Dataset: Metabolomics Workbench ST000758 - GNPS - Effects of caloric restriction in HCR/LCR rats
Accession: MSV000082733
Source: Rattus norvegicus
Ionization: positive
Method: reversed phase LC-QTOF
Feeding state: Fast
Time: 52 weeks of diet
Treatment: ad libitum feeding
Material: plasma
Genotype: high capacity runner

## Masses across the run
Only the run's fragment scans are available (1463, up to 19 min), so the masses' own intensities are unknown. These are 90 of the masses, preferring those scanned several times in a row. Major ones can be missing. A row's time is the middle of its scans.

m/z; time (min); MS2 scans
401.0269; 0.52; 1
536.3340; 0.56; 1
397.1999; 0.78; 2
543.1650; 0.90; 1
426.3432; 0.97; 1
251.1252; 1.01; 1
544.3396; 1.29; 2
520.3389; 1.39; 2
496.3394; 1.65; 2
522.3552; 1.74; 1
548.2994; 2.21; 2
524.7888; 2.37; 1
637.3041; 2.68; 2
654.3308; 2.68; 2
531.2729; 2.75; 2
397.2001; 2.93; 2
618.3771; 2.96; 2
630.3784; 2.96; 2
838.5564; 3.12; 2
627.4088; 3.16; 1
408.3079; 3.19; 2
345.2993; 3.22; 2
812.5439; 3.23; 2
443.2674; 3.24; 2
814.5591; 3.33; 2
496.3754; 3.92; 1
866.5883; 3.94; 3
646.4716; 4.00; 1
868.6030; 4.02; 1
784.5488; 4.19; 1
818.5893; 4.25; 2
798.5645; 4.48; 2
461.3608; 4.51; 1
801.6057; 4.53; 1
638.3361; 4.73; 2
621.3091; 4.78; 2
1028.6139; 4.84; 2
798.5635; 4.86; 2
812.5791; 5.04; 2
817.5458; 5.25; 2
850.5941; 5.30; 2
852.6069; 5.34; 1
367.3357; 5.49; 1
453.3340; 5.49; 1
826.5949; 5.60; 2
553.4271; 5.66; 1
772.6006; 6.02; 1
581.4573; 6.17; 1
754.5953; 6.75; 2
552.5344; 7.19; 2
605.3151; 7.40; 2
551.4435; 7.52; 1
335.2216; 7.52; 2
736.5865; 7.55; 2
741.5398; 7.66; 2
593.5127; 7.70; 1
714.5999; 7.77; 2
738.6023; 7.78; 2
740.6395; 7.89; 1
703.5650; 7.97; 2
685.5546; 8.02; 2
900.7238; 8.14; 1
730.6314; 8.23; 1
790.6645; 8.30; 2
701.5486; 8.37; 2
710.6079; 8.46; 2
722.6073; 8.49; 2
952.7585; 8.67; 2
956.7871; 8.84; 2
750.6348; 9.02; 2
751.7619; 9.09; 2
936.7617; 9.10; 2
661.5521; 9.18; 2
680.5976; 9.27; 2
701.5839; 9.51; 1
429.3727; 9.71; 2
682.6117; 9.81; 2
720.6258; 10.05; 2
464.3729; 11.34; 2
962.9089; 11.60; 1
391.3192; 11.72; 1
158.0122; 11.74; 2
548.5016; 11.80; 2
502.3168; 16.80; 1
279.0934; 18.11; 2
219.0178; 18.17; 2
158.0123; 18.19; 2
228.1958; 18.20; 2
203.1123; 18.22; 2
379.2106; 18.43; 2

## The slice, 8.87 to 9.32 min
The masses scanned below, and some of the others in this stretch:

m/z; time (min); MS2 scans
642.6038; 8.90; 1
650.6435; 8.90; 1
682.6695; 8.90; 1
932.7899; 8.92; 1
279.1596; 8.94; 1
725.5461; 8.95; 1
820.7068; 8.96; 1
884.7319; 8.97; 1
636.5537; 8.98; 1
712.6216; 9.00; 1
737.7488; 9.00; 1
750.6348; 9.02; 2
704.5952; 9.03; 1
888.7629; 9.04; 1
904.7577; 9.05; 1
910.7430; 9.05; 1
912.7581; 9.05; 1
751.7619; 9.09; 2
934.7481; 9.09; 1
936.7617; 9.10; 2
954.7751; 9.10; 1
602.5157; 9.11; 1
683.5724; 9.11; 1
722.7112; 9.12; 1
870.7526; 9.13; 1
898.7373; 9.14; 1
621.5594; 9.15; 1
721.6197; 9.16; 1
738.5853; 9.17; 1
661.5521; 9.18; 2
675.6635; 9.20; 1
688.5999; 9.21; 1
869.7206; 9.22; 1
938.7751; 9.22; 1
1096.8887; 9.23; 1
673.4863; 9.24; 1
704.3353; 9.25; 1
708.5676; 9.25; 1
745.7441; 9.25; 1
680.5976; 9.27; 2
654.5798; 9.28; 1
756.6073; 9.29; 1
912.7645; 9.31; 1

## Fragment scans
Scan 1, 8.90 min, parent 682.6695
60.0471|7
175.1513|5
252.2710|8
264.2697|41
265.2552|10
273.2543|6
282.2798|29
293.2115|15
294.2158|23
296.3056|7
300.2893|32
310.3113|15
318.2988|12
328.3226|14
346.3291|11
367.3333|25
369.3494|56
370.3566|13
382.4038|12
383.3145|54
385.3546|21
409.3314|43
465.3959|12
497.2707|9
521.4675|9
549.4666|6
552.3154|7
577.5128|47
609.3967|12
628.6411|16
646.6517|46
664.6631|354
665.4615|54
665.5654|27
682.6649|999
Mass differences fit H2O to 664.6631, 2 H2O to 646.6517. Ranked ion formulas (unconfirmed): C43H88NO4+ 0.49.

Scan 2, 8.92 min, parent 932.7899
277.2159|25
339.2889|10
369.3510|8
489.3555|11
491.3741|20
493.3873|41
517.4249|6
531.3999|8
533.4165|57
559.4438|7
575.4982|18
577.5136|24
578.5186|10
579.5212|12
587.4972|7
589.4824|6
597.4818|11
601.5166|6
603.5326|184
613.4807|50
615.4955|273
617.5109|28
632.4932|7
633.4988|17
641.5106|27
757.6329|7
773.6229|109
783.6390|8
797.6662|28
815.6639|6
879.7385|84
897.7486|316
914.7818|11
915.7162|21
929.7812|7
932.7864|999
Ion formula C57H106NO8+; adduct and structure open. (p = 1.00). Class: Glycerolipids.
Peaks: 277.2159 = C18H29O2+; 491.3741 = C30H51O5+; 493.3873 = C30H53O5+; 603.5326 = C39H71O4+; 615.4955 = C39H67O5+; 617.5109 = C39H69O5+; 879.7385 = C57H99O6+ loss of 2 H2O + NH3; 932.7864 = precursor

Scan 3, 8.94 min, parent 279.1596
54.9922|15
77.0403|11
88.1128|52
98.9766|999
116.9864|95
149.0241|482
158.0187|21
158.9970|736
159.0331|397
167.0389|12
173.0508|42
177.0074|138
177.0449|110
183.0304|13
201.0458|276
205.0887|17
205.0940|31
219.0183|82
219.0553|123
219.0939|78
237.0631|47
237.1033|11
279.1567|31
Probably not a sample metabolite as such: calcium adduct ion, CaC10H27N2O4+. (p = 0.73)

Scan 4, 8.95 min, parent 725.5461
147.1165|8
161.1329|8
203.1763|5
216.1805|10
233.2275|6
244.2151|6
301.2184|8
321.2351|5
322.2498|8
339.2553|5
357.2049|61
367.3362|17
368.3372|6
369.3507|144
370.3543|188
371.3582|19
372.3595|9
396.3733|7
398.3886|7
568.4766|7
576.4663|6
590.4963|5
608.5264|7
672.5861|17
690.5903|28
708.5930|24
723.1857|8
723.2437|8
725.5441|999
Ion formula probably C47H74NaO4+. This ion alone may not settle the call.

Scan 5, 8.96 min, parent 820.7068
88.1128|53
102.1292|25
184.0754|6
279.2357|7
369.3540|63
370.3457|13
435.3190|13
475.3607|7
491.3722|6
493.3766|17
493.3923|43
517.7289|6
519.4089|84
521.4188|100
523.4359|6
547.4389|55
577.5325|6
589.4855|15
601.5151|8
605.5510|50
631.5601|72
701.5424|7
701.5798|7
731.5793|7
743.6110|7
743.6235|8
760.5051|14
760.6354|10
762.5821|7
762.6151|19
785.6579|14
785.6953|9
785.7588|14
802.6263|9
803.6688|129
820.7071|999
Ion formula probably C50H94NO7+. This scan alone may not settle the call. (p = 0.59).
Peaks: 184.0754 = C12H10NO+; 369.3540 = C27H45+; 370.3457 = C26H44N+; 475.3607 = C26H51O7+; 491.3722 = C30H51O5+; 493.3766 = C29H51NO5+•; 493.3923 = C30H53O5+; 521.4188 = C32H57O5+; 523.4359 = C32H59O5+; 547.4389 = C34H59O5+; 589.4855 = C37H65O5+; 605.5510 = C39H73O4+; 743.6235 = C47H83O6+; 820.7071 = precursor

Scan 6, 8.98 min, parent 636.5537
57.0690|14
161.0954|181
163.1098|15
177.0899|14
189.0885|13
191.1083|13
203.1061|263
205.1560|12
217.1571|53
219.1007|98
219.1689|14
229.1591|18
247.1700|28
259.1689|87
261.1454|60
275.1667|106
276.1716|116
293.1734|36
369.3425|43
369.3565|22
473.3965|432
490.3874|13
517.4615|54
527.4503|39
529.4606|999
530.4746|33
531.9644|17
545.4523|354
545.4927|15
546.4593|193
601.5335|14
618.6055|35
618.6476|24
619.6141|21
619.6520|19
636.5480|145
Ion formula probably C39H74NO5+. Much of the strong signal is not assigned to this ion.

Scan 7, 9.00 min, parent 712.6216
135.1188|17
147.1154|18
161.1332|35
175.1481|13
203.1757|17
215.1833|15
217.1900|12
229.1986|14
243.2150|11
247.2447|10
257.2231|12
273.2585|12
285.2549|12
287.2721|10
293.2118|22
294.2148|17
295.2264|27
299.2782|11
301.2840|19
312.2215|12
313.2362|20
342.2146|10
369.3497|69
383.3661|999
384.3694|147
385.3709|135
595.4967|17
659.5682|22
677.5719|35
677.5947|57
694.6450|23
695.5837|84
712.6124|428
Ion formula probably C46H82NO4+. (p = 0.54).
Peaks: 369.3497 = C27H45+; 383.3661 = C28H47+

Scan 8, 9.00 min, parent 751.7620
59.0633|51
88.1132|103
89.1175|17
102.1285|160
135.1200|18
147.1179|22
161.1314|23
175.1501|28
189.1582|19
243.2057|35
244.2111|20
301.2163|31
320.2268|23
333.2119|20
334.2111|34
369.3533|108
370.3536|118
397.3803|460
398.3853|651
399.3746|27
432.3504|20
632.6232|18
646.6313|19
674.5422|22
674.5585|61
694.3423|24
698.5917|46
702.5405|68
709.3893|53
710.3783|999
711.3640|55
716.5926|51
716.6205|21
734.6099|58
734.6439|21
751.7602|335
Small ions: 102.1285 C6H16N+, 88.1132 C5H14N+.

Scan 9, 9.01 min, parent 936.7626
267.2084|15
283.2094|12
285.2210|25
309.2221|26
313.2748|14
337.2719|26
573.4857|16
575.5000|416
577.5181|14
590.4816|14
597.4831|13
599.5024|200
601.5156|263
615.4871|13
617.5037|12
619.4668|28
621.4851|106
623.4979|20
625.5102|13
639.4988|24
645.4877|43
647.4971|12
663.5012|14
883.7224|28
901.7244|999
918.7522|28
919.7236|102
Ion formula probably C59H102NO7+.
Peaks: 575.5000 = C37H67O4+; 599.5024 = C39H67O4+; 601.5156 = C39H69O4+; 621.4851 = C41H65O4+; 901.7244 = C59H97O6+ loss of H2O + NH3

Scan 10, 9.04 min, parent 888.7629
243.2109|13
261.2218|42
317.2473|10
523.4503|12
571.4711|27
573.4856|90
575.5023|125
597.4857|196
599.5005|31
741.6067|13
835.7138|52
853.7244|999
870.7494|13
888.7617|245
Likely formula C55H98O7 ([M+NH4]+, ion C55H102NO7+). (p = 0.99). Class: Glycerolipids.
Peaks: 261.2218 = C18H29O+; 573.4856 = C37H65O4+; 575.5023 = C37H67O4+; 835.7138 = C55H95O5+ loss of 2 H2O + NH3; 853.7244 = C55H97O6+ loss of H2O + NH3; 888.7617 = precursor

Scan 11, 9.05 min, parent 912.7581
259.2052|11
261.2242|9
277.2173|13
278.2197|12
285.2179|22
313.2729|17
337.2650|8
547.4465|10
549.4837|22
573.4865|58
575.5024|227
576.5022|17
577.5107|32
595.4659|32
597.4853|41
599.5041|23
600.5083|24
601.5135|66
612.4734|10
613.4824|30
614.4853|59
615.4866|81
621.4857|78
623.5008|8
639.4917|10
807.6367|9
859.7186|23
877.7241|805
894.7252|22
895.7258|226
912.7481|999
Ion formula probably C57H100NO7+. The selected precursor is its M+2 isotope peak.

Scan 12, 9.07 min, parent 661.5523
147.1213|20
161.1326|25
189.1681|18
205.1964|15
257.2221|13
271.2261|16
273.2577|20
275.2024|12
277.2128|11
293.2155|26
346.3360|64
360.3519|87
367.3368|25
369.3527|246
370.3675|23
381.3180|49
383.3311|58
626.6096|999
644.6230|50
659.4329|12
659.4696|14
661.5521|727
Ion formula probably C45H73O3+.

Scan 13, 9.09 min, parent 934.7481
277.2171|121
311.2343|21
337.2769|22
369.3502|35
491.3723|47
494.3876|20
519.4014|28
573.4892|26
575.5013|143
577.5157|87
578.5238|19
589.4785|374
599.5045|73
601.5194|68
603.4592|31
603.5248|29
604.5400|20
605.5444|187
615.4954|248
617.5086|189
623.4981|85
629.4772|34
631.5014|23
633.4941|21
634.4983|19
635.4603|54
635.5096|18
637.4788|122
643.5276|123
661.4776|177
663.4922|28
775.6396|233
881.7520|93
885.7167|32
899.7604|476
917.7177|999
Ion formula probably C57H101NNaO7+. This ion alone may not settle the call. (p = 0.68).
Peaks: 277.2171 = C18H29O2+; 589.4785 = C35H66NaO5+; 605.5444 = C37H74NaO4+; 617.5086 = C37H70NaO5+; 623.4981 = C39H68NaO4+; 661.4776 = C41H66NaO5+; 775.6396 = C46H88NaO7+; 917.7177 = C57H98NaO7+ loss of NH3

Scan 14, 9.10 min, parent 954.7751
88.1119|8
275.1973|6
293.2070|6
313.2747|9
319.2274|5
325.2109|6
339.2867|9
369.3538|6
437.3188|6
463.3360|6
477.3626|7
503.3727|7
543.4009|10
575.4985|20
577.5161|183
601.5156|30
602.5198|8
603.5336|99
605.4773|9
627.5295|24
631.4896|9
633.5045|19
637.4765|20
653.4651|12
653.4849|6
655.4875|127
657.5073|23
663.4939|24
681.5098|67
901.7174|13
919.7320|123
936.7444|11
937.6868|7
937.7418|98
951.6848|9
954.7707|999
Ion formula probably C57H105NNaO8+. This ion alone may not settle the call. (p = 0.59).
Peaks: 88.1119 = C5H14N+; 313.2747 = C19H37O3+; 339.2867 = C19H40NaO3+; 543.4009 = C32H56NaO5+; 575.4985 = C35H68NaO4+; 627.5295 = C39H72NaO4+; 633.5045 = C37H70NaO6+; 637.4765 = C39H66NaO5+; 655.4875 = C39H68NaO6+; 681.5098 = C41H70NaO6+; 937.7418 = C57H102NaO8+ loss of NH3; 954.7707 = precursor

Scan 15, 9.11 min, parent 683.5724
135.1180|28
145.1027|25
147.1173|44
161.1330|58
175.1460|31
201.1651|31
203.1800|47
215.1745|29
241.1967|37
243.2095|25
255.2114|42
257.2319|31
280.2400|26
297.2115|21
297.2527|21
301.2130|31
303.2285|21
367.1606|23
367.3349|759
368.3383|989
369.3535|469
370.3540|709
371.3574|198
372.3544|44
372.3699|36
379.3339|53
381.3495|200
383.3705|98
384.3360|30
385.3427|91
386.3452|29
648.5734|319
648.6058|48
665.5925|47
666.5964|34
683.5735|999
Ion formula probably C48H75O2+. This scan alone may not settle the call.

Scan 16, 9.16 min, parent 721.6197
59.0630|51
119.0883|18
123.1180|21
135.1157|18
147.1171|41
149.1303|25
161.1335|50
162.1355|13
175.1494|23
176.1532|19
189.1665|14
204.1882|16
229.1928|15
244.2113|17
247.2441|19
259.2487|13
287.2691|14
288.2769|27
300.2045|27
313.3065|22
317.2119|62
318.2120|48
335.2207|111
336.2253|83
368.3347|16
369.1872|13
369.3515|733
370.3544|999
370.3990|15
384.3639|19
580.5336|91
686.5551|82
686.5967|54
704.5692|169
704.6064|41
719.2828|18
Ion formula probably C47H81N2O3+. This ion alone may not settle the call. (p = 0.76).
Peaks: 147.1171 = C11H15+; 161.1335 = C12H17+; 317.2119 = C20H29O3+; 369.3515 = C27H45+

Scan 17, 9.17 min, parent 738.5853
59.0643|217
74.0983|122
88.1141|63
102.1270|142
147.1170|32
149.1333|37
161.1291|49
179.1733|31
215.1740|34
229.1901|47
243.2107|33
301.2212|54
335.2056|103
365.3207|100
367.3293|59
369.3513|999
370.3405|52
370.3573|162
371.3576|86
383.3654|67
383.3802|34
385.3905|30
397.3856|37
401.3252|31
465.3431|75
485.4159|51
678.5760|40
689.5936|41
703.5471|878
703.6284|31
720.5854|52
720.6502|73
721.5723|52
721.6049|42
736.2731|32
Mass differences fit H2O + NH3 to 703.5471. Small ions: 102.1270 C6H16N+.

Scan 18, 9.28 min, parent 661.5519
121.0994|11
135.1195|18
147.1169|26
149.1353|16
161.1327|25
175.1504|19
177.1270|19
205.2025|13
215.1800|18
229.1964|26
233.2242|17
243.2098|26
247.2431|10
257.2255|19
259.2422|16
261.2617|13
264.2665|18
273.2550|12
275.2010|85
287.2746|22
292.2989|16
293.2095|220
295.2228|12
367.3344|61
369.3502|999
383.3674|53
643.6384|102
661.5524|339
Ion formula probably C43H74NaO3+. This ion alone may not settle the call. (p = 0.60).
Peaks: 275.2010 = C18H27O2+; 661.5524 = precursor

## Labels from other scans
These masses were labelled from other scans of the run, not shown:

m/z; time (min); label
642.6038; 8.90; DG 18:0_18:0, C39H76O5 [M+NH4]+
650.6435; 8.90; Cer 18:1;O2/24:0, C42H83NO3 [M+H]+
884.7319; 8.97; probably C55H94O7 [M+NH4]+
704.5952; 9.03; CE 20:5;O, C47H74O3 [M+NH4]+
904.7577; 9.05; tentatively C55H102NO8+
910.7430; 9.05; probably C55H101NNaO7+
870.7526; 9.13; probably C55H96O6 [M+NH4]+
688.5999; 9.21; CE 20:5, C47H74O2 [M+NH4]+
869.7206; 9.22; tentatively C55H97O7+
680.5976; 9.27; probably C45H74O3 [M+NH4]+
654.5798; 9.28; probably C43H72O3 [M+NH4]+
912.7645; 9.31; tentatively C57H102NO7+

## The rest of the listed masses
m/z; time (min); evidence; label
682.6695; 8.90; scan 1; no label
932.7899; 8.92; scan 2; C57H106NO8+
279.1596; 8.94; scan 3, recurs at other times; probably a calcium adduct ion (perhaps background, or a peak's tail)
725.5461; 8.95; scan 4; tentatively C47H74NaO4+
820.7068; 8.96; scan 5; tentatively C50H94NO7+
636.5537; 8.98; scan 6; tentatively C39H74NO5+ (the spectrum may be mixed)
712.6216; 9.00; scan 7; tentatively C46H82NO4+
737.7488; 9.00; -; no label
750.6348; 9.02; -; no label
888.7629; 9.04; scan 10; probably C55H98O7 [M+NH4]+
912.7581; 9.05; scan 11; perhaps an isotope peak of C57H100NO7+
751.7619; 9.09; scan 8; no label
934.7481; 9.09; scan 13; tentatively C57H101NNaO7+
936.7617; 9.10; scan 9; tentatively C59H102NO7+
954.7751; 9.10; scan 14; tentatively C57H105NNaO8+
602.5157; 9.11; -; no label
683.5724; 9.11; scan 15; tentatively C48H75O2+
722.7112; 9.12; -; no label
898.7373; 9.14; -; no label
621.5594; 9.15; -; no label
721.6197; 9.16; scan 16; tentatively C47H81N2O3+
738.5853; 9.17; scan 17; no label
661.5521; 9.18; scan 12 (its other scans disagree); tentatively C45H73O3+
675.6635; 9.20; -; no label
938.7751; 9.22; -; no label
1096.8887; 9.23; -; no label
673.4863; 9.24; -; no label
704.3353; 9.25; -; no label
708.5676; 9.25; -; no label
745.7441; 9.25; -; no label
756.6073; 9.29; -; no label